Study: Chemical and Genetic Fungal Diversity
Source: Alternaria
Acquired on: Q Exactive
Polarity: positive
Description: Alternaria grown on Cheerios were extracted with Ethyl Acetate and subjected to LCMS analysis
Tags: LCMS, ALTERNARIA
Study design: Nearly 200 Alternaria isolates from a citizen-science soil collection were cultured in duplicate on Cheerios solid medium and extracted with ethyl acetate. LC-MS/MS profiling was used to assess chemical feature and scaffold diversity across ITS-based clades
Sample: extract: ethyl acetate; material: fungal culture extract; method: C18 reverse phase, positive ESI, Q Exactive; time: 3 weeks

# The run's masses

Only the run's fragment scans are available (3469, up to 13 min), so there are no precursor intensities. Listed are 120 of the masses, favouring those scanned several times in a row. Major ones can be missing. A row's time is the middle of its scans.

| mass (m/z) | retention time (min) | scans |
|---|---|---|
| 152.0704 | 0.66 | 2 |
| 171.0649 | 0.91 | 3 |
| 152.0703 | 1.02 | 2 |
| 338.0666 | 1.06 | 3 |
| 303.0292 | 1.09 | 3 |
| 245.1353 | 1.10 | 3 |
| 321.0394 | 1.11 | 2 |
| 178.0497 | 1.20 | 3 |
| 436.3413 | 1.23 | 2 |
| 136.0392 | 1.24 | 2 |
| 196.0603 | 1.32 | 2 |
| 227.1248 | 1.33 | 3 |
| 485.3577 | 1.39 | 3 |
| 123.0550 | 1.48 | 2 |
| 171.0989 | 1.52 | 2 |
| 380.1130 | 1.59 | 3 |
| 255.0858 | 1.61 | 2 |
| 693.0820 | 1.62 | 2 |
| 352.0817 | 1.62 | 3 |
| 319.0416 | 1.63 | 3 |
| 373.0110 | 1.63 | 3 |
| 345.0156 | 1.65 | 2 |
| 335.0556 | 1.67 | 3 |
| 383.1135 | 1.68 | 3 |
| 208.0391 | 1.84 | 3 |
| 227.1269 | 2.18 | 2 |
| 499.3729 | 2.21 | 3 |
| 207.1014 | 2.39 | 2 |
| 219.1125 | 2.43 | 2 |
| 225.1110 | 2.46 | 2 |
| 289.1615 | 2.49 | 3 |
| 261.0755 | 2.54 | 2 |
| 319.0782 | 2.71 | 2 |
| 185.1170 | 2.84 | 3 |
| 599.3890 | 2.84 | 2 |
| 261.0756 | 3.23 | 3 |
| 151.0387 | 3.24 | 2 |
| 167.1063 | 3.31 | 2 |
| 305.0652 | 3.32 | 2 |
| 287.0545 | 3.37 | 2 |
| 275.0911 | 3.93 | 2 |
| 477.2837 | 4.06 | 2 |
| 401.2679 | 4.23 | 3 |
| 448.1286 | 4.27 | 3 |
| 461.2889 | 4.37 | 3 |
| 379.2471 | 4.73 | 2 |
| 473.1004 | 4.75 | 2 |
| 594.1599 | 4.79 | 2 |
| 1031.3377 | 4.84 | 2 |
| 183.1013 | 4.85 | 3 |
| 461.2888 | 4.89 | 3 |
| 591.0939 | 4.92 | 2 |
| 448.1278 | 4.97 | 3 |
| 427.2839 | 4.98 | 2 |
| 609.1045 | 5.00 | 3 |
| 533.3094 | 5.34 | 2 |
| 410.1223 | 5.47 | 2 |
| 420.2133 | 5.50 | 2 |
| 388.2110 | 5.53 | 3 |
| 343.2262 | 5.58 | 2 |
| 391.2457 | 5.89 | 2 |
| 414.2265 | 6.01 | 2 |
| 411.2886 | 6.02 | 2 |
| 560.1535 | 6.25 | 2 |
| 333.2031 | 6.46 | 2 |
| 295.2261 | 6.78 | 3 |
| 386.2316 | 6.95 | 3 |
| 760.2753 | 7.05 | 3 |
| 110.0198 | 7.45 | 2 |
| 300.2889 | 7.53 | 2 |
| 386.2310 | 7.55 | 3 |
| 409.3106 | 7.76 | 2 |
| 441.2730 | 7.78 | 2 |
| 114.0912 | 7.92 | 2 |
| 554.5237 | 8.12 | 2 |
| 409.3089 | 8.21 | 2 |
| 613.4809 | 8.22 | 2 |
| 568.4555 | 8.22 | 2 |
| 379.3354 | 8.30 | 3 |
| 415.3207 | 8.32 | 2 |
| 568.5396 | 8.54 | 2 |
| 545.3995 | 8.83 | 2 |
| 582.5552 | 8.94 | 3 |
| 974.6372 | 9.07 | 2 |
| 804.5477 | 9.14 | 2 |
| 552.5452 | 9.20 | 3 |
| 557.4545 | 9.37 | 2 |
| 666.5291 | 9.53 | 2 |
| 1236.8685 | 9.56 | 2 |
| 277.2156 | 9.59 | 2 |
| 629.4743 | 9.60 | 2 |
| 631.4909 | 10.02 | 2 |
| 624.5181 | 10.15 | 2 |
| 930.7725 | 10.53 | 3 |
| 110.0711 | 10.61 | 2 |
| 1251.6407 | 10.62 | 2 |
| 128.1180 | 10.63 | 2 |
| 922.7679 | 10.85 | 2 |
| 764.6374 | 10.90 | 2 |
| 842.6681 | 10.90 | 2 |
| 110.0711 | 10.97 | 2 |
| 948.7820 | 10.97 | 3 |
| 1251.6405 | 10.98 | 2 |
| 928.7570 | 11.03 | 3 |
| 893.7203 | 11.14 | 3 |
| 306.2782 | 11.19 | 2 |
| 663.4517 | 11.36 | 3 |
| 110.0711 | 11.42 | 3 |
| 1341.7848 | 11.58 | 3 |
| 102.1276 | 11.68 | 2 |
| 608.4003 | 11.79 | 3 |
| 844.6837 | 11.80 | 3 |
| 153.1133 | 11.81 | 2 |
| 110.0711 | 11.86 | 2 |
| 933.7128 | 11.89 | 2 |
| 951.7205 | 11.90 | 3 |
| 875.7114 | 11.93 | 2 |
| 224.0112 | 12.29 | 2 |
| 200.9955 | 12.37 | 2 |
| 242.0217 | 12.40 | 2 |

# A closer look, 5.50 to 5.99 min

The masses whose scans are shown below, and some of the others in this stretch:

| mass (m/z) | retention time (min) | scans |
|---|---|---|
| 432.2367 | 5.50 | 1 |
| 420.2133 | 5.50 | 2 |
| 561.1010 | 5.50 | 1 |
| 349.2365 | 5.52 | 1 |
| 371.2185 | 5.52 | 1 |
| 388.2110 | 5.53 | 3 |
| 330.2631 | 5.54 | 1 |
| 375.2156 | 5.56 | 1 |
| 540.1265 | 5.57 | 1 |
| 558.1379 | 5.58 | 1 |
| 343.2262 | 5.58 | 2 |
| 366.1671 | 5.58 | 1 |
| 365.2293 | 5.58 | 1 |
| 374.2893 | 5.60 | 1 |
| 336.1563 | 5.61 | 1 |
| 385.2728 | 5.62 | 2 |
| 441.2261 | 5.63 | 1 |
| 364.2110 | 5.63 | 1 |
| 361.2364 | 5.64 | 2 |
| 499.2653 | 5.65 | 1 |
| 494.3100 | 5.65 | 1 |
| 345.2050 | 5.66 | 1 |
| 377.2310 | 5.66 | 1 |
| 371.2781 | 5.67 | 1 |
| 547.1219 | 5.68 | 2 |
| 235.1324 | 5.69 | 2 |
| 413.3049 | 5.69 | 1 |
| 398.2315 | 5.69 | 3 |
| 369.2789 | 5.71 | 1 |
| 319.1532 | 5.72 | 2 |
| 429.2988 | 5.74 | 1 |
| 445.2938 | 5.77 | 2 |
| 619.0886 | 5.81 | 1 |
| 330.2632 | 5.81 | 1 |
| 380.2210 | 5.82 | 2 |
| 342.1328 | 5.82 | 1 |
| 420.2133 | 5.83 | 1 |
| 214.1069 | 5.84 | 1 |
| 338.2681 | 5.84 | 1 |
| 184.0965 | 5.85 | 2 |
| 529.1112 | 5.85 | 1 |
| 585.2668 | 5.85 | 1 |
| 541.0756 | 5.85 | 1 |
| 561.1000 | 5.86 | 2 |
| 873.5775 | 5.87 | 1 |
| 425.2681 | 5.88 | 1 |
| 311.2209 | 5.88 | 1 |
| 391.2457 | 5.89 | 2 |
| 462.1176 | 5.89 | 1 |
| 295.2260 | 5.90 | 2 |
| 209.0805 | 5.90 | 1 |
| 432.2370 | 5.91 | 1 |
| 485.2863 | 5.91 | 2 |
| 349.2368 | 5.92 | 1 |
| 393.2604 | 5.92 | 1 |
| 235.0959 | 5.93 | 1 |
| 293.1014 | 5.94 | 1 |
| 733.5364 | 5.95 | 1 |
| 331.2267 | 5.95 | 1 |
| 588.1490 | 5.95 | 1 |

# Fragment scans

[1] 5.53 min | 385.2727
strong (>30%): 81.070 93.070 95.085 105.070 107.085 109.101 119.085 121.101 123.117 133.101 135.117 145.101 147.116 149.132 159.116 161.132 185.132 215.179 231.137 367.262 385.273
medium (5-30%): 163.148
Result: Composition C25H37O3+; not identified further. Likely class: Prenol lipids.
Fragment ions:
  385.273 C25H37O3+ (precursor)
  367.262 C25H35O2+
  231.137 C15H19O2+
  215.179 C16H23+
  185.132 C14H17+
  163.148 C12H19+
  161.132 C12H17+
  159.116 C12H15+
  149.132 C11H17+
  147.116 C11H15+
  145.101 C11H13+
  135.117 C10H15+
  133.101 C10H13+
  123.117 C9H15+
  121.101 C9H13+
  119.085 C9H11+
  109.101 C8H13+
  107.085 C8H11+
  105.070 C8H9+
  95.085 C7H11+
  93.070 C7H9+
  81.070 C6H9+

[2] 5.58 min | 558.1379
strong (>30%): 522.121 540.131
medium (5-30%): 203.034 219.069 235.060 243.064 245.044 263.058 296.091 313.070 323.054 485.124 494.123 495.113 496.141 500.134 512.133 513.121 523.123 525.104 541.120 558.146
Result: C30H24NO10+; most likely C30H23NO10 as [M+H]+. No structure assigned.

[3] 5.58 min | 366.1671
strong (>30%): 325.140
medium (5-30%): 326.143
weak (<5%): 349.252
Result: Best ion formula, uncertain: C20H25NNaO4+.
Fragment ions:
  325.140 C18H22NaO4+

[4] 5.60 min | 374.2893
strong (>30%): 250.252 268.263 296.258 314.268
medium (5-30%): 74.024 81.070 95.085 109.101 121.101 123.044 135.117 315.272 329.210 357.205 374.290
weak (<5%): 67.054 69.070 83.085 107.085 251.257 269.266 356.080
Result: C20H40NO5+; most likely C20H39NO5 as [M+H]+. No structure assigned. Likely class: Carboxylic acids and derivatives.
Fragment ions:
  374.290 C20H40NO5+ (precursor)
  314.268 C18H36NO3+
  296.258 C18H34NO2+
  268.263 C17H34NO+
  250.252 C17H32N+
  135.117 C10H15+
  123.044 C7H7O2+
  121.101 C9H13+
  109.101 C8H13+
  107.085 C8H11+
  95.085 C7H11+
  83.085 C6H11+
  81.070 C6H9+
  74.024 C2H4NO2+
  69.070 C5H9+
  67.054 C5H7+
Possible structures for C20H39NO5 [M+H]+ (probability):
  CCCCCCCCCCCCCC(CC(O)C(N)C(=O)O)OC(C)=O (in silico), p=0.12
  something else, p=0.88

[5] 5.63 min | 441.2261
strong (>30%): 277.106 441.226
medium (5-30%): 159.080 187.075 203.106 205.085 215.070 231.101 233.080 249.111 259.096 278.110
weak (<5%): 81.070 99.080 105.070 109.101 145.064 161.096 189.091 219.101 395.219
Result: Composition C26H33O6+; not identified further.
Fragment ions:
  441.226 C26H33O6+ (precursor)
  277.106 C15H17O5+
  259.096 C15H15O4+
  249.111 C14H17O4+
  233.080 C13H13O4+
  231.101 C14H15O3+
  215.070 C13H11O3+
  205.085 C12H13O3+
  203.106 C13H15O2+
  187.075 C12H11O2+
  161.096 C11H13O+
  159.080 C11H11O+

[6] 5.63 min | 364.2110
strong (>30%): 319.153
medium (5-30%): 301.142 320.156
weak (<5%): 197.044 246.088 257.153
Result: Best ion formula, uncertain: C20H30NO5+.
Fragment ions:
  319.153 C18H23O5+
  301.142 C18H21O4+
  257.153 C17H21O2+

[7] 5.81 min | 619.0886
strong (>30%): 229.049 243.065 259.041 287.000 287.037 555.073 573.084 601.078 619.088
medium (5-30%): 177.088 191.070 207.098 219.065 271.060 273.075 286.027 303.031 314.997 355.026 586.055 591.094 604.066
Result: Precursor loses H2O to 601.078, CO to 591.094, CH2O2 to 573.084, CH2O2 + H2O to 555.073.

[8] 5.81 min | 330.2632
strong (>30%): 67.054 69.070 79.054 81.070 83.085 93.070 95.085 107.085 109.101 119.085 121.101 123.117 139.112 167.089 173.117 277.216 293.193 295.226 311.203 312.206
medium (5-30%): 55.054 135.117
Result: C18H36NO4+; most likely C18H32O4 as [M+NH4]+. No structure assigned.
Fragment ions:
  295.226 C18H31O3+
  277.216 C18H29O2+
  173.117 C9H17O3+
  139.112 C9H15O+
  135.117 C10H15+
  123.117 C9H15+
  121.101 C9H13+
  119.085 C9H11+
  109.101 C8H13+
  107.085 C8H11+
  95.085 C7H11+
  93.070 C7H9+
  83.085 C6H11+
  81.070 C6H9+
  79.054 C6H7+
  69.070 C5H9+
  67.054 C5H7+
  55.054 C4H7+

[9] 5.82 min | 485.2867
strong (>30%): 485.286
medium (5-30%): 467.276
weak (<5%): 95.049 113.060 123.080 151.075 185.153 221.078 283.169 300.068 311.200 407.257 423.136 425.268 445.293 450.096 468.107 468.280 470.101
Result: C27H42NaO6+; most likely C27H42O6 as [M+Na]+. No structure assigned. Likely class: Steroids and steroid derivatives.
Fragment ions:
  485.286 C27H42NaO6+ (precursor)
  467.276 C27H40NaO5+
  425.268 C27H37O4+
  407.257 C27H35O3+
  311.200 C21H27O2+
  283.169 C19H23O2+
  221.078 C10H14NaO4+
  185.153 C11H21O2+
  151.075 C9H11O2+
  123.080 C8H11O+
  113.060 C6H9O2+
  95.049 C6H7O+

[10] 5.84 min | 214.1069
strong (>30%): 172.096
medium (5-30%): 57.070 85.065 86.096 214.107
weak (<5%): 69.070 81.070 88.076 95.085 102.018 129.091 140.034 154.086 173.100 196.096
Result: Composition C10H16NO4+; not identified further.
Fragment ions:
  214.107 C10H16NO4+ (precursor)
  196.096 C10H14NO3+
  172.096 C8H14NO3+
  86.096 C5H12N+
  85.065 C5H9O+
  57.070 C4H9+

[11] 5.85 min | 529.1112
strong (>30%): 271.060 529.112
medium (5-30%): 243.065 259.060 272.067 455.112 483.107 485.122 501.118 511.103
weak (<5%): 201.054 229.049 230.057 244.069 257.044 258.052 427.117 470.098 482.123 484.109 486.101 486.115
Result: Composition C29H21O10+; not identified further.
Fragment ions:
  529.112 C29H21O10+ (precursor)
  511.103 C29H19O9+
  501.118 C28H21O9+
  485.122 C28H21O8+
  483.107 C28H19O8+
  455.112 C27H19O7+
  427.117 C26H19O6+
  272.067 C15H12O5+•
  271.060 C15H11O5+
  259.060 C14H11O5+
  257.044 C14H9O5+
  243.065 C14H11O4+
  229.049 C13H9O4+
  201.054 C12H9O3+

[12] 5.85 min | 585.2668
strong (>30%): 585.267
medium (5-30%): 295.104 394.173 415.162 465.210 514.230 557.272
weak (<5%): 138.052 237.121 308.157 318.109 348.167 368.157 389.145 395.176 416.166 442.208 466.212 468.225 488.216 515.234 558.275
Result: C31H38N4NaO6+; most likely C31H38N4O6 as [M+Na]+. No structure assigned.
Fragment ions:
  585.267 C31H38N4NaO6+ (precursor)
  557.272 C30H38N4NaO5+
  514.230 C28H33N3NaO5+
  468.225 C27H31N3NaO3+
  465.210 C23H30N4NaO5+
  442.208 C25H29N3NaO3+
  394.173 C20H25N3NaO4+
  368.157 C18H23N3NaO4+
  348.167 C19H23N3NaO2+
  318.109 C18H17NNaO3+
  308.157 C13H23N3NaO4+
  295.104 C15H16N2NaO3+
  237.121 C10H18N2NaO3+
  138.052 C5H9NNaO2+
Possible structures for C31H38N4O6 [M+Na]+ (probability):
  CC1NC(=O)C(C(C)C)NC(=O)C2CCCN2C(=O)C(Cc2ccccc2)NC(=O)C(Cc2ccccc2)OC1=O (in silico), p=0.12
  something else, p=0.88

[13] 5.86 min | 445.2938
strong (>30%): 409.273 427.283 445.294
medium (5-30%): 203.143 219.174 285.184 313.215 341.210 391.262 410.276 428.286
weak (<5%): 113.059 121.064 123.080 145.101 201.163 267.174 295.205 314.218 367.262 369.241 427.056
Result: Composition C27H41O5+; not identified further.
Fragment ions:
  445.294 C27H41O5+ (precursor)
  427.283 C27H39O4+
  409.273 C27H37O3+
  391.262 C27H35O2+
  369.241 C24H33O3+
  341.210 C22H29O3+
  313.215 C21H29O2+
  285.184 C19H25O2+
  219.174 C15H23O+
  203.143 C14H19O+
  123.080 C8H11O+

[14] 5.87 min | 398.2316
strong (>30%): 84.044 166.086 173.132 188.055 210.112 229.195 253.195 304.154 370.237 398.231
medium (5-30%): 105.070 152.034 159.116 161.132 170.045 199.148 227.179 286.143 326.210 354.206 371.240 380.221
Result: C24H32NO4+; most likely C24H31NO4 as [M+H]+. No structure assigned.
Fragment ions:
  398.231 C24H32NO4+ (precursor)
  380.221 C24H30NO3+
  370.237 C23H32NO3+
  354.206 C22H28NO3+
  326.210 C21H28NO2+
  304.154 C17H22NO4+
  286.143 C17H20NO3+
  253.195 C19H25+
  229.195 C17H25+
  227.179 C17H23+
  210.112 C11H16NO3+
  199.148 C15H19+
  173.132 C13H17+
  170.045 C7H8NO4+
  166.086 C9H12NO2+
  161.132 C12H17+
  159.116 C12H15+
  152.034 C7H6NO3+
  105.070 C8H9+
  84.044 C4H6NO+
Possible structures for C24H31NO4 [M+H]+ (probability):
  Altercrasin E, CC=CC1C=C2C=CC3CC(C)CCC3C2(C)C(=O)C12C(=O)NC(C(C)O)C2=O, p=0.10
  CC=CC=CC1C=CC2CC(C)C=CC2C1(C)C(O)=C1C(=O)NC(C(C)O)C1=O (in silico), p=0.10
  something else, p=0.80

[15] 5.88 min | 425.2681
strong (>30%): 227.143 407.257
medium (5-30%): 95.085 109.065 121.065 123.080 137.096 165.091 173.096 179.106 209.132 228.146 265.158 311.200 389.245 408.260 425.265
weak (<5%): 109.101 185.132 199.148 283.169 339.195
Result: Composition C27H37O4+; not identified further.
Fragment ions:
  425.265 C27H37O4+ (precursor)
  407.257 C27H35O3+
  339.195 C22H27O3+
  311.200 C21H27O2+
  283.169 C19H23O2+
  265.158 C19H21O+
  227.143 C16H19O+
  209.132 C16H17+
  199.148 C15H19+
  185.132 C14H17+
  179.106 C11H15O2+
  173.096 C12H13O+
  165.091 C10H13O2+
  137.096 C9H13O+
  123.080 C8H11O+
  121.065 C8H9O+
  109.101 C8H13+
  109.065 C7H9O+
  95.085 C7H11+

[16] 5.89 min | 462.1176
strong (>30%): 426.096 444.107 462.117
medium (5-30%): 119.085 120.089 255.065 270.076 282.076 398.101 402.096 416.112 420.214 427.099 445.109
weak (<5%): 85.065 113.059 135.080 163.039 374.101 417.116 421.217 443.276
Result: C25H20NO8+; most likely C25H19NO8 as [M+H]+. No structure assigned.
Fragment ions:
  462.117 C25H20NO8+ (precursor)
  444.107 C25H18NO7+
  426.096 C25H16NO6+
  416.112 C24H18NO6+
  402.096 C23H16NO6+
  398.101 C24H16NO5+
  282.076 C16H12NO4+
  270.076 C15H12NO4+
  255.065 C15H11O4+
  163.039 C9H7O3+
  135.080 C9H11O+
  119.085 C9H11+

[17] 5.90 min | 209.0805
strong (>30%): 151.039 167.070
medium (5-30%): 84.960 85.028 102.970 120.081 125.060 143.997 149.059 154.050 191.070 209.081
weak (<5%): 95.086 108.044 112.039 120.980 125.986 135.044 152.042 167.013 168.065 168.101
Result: C11H13O4+; most likely C11H12O4 as [M+H]+. No structure assigned.
Fragment ions:
  209.081 C11H13O4+ (precursor)
  191.070 C11H11O3+
  167.070 C9H11O3+
  151.039 C8H7O3+
  149.059 C9H9O2+
  125.060 C7H9O2+
  85.028 C4H5O2+
Possible structures for C11H12O4 [M+H]+ (probability):
  Cc1cc(O)cc2c1C(=O)CC(C)(O)O2 (in silico), p=0.08
  1-(2,4-dihydroxy-6-methylphenyl)butane-1,3-dione, CC(=O)CC(=O)c1c(C)cc(O)cc1O, p=0.07
  2,5-dihydroxy-2,8-dimethyl-3H-chromen-4-one, Cc1ccc(O)c2c1OC(C)(O)CC2=O, p=0.03
  2,5-dihydroxy-2,6-dimethyl-3H-chromen-4-one, Cc1ccc2c(c1O)C(=O)CC(C)(O)O2, p=0.03
  something else, p=0.79

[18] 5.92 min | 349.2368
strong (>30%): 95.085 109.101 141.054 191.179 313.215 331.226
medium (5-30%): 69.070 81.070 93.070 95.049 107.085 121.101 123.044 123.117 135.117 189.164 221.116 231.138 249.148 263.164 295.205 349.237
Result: Composition C21H33O4+; not identified further. Likely class: Prenol lipids.
Fragment ions:
  349.237 C21H33O4+ (precursor)
  331.226 C21H31O3+
  313.215 C21H29O2+
  295.205 C21H27O+
  263.164 C16H23O3+
  249.148 C15H21O3+
  231.138 C15H19O2+
  221.116 C13H17O3+
  191.179 C14H23+
  189.164 C14H21+
  141.054 C7H9O3+
  135.117 C10H15+
  123.117 C9H15+
  123.044 C7H7O2+
  121.101 C9H13+
  109.101 C8H13+
  107.085 C8H11+
  95.085 C7H11+
  95.049 C6H7O+
  93.070 C7H9+
  81.070 C6H9+
  69.070 C5H9+

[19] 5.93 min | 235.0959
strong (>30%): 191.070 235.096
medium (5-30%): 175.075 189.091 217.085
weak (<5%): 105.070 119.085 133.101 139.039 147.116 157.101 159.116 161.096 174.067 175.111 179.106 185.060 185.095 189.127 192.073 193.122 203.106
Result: Composition C13H15O4+; not identified further.
Fragment ions:
  235.096 C13H15O4+ (precursor)
  217.085 C13H13O3+
  191.070 C11H11O3+
  189.091 C12H13O2+
  185.060 C12H9O2+
  175.075 C11H11O2+
  161.096 C11H13O+
  157.101 C12H13+
  147.116 C11H15+
  119.085 C9H11+

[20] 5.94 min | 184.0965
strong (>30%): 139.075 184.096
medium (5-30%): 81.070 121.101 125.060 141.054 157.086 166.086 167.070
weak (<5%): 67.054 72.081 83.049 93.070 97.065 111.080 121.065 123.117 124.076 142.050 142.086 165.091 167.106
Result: C9H14NO3+; most likely C9H13NO3 as [M+H]+. No structure assigned.
Fragment ions:
  184.096 C9H14NO3+ (precursor)
  167.070 C9H11O3+
  166.086 C9H12NO2+
  157.086 C8H13O3+
  142.086 C7H12NO2+
  142.050 C6H8NO3+
  141.054 C7H9O3+
  139.075 C8H11O2+
  125.060 C7H9O2+
  124.076 C7H10NO+
  121.065 C8H9O+
  111.080 C7H11O+
  97.065 C6H9O+
  93.070 C7H9+
  83.049 C5H7O+
  81.070 C6H9+
  72.081 C4H10N+
  67.054 C5H7+
Possible structures for C9H13NO3 [M+H]+ (probability):
  3-Aipta, CC(=O)C1=C(O)C(C(C)C)NC1=O, p=0.20
  something else, p=0.80

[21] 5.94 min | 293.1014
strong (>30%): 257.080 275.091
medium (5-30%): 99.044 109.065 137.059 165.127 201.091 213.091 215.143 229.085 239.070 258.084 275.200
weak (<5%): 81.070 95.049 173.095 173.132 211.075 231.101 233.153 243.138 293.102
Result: Formula C15H16O6, ion [M+H]+. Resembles Altenuene (COc1cc(O)c2c(c1)C1=CC(O)C(O)CC1(C)OC2=O) but not peak for peak; possibly an isomer. Compound class: Organoheterocyclic compounds > Benzopyrans.
Fragment ions:
  293.102 C15H17O6+ (precursor)
  275.091 C15H15O5+
  257.080 C15H13O4+
  239.070 C15H11O3+
  231.101 C14H15O3+
  229.085 C14H13O3+
  213.091 C14H13O2+
  211.075 C14H11O2+
  201.091 C13H13O2+

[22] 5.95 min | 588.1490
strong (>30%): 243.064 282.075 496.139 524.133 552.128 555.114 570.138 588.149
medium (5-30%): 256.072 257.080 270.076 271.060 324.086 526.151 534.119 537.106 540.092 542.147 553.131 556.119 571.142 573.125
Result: C31H26NO11+; most likely C31H25NO11 as [M+H]+. No structure assigned.
Fragment ions:
  588.149 C31H26NO11+ (precursor)
  573.125 C30H23NO11+•
  570.138 C31H24NO10+
  555.114 C30H21NO10+•
  552.128 C31H22NO9+
  540.092 C29H18NO10+
  537.106 C30H19NO9+•
  524.133 C30H22NO8+
  496.139 C29H22NO7+
  324.086 C18H14NO5+
  282.075 C16H12NO4+
  271.060 C15H11O5+
  270.076 C15H12NO4+
  257.080 C15H13O4+
  256.072 C15H12O4+•
  243.064 C14H11O4+

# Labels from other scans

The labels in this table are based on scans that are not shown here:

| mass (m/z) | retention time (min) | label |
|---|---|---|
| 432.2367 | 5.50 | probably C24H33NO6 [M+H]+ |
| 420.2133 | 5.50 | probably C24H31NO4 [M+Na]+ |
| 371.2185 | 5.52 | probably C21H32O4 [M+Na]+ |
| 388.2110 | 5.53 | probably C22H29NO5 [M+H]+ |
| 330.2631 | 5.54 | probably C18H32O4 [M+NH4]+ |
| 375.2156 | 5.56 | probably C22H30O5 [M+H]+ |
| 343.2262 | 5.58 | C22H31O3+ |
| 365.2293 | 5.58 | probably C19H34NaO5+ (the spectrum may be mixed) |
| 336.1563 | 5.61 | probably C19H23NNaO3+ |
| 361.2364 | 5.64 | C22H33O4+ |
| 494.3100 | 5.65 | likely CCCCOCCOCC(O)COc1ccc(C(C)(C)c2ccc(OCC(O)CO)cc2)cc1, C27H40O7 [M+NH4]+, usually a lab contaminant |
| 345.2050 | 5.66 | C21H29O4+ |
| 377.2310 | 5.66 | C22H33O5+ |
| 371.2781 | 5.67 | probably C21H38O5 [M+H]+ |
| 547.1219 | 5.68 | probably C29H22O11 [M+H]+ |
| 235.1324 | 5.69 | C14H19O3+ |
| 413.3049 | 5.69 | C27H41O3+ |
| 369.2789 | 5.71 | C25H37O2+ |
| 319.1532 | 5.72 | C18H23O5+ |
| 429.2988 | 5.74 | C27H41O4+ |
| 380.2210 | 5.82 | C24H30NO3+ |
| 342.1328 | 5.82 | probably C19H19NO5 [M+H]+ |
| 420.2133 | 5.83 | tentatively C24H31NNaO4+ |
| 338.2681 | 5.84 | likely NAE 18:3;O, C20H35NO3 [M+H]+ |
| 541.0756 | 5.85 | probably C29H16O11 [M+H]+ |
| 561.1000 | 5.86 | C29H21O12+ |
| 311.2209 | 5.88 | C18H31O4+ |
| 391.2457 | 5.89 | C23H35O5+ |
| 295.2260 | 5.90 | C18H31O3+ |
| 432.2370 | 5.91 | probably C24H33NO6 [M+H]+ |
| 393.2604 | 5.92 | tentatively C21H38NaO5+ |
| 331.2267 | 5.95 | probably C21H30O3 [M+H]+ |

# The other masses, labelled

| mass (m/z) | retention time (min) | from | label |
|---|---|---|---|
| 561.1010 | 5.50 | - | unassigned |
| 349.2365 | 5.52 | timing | probably [M+H]+ of the molecule that gives 371.2185 (C21H32O4) |
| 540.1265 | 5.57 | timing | probably [M+H-H2O]+ of the molecule that gives 558.1379 (C30H23NO10) |
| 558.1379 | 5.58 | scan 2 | probably C30H23NO10 [M+H]+ |
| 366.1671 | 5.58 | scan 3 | tentatively C20H25NNaO4+ |
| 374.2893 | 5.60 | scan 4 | probably C20H39NO5 [M+H]+ |
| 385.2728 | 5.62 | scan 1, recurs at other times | C25H37O3+ (perhaps background, or a peak's tail) |
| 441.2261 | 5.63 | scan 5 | C26H33O6+ |
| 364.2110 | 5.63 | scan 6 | tentatively C20H30NO5+ |
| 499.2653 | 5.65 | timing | probably [M+Na]+ of the molecule that gives 494.3100 (C27H40O7), usually a lab contaminant |
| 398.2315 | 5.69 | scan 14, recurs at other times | probably C24H31NO4 [M+H]+ (perhaps background, or a peak's tail) |
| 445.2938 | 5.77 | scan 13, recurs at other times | C27H41O5+ (perhaps background, or a peak's tail) |
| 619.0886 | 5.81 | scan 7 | unassigned |
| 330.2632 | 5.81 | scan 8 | probably C18H32O4 [M+NH4]+ |
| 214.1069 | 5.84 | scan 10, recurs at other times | C10H16NO4+ (perhaps background, or a peak's tail) |
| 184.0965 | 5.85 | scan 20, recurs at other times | probably C9H13NO3 [M+H]+ (perhaps background, or a peak's tail) |
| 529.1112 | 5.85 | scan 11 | C29H21O10+ |
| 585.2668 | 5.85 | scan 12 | probably C31H38N4O6 [M+Na]+ |
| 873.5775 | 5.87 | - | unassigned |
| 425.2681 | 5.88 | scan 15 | C27H37O4+ |
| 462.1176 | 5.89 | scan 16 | probably C25H19NO8 [M+H]+ |
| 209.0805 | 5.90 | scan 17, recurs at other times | probably C11H12O4 [M+H]+ (perhaps background, or a peak's tail) |
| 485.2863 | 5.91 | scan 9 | probably C27H42O6 [M+Na]+ |
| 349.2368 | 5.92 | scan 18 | C21H33O4+ |
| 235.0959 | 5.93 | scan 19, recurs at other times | C13H15O4+ (perhaps background, or a peak's tail) |
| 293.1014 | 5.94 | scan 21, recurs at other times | tentatively Altenuene or an isomer, C15H16O6 [M+H]+ (perhaps background, or a peak's tail) |
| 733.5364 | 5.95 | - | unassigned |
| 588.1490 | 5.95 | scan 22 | probably C31H25NO11 [M+H]+ |

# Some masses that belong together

- At 5.52 min, 2 masses probably come from one molecule, C21H32O4: 371.2185 [M+Na]+ and 349.2365 [M+H]+.
- At 5.58 min, 2 masses probably come from one molecule, C30H23NO10: 558.1379 [M+H]+ and 540.1265 [M+H-H2O]+.
- At 5.65 min, 2 masses probably come from one molecule, likely CCCCOCCOCC(O)COc1ccc(C(C)(C)c2ccc(OCC(O)CO)cc2)cc1 (C27H40O7), usually a lab contaminant: 494.3100 [M+NH4]+ and 499.2653 [M+Na]+.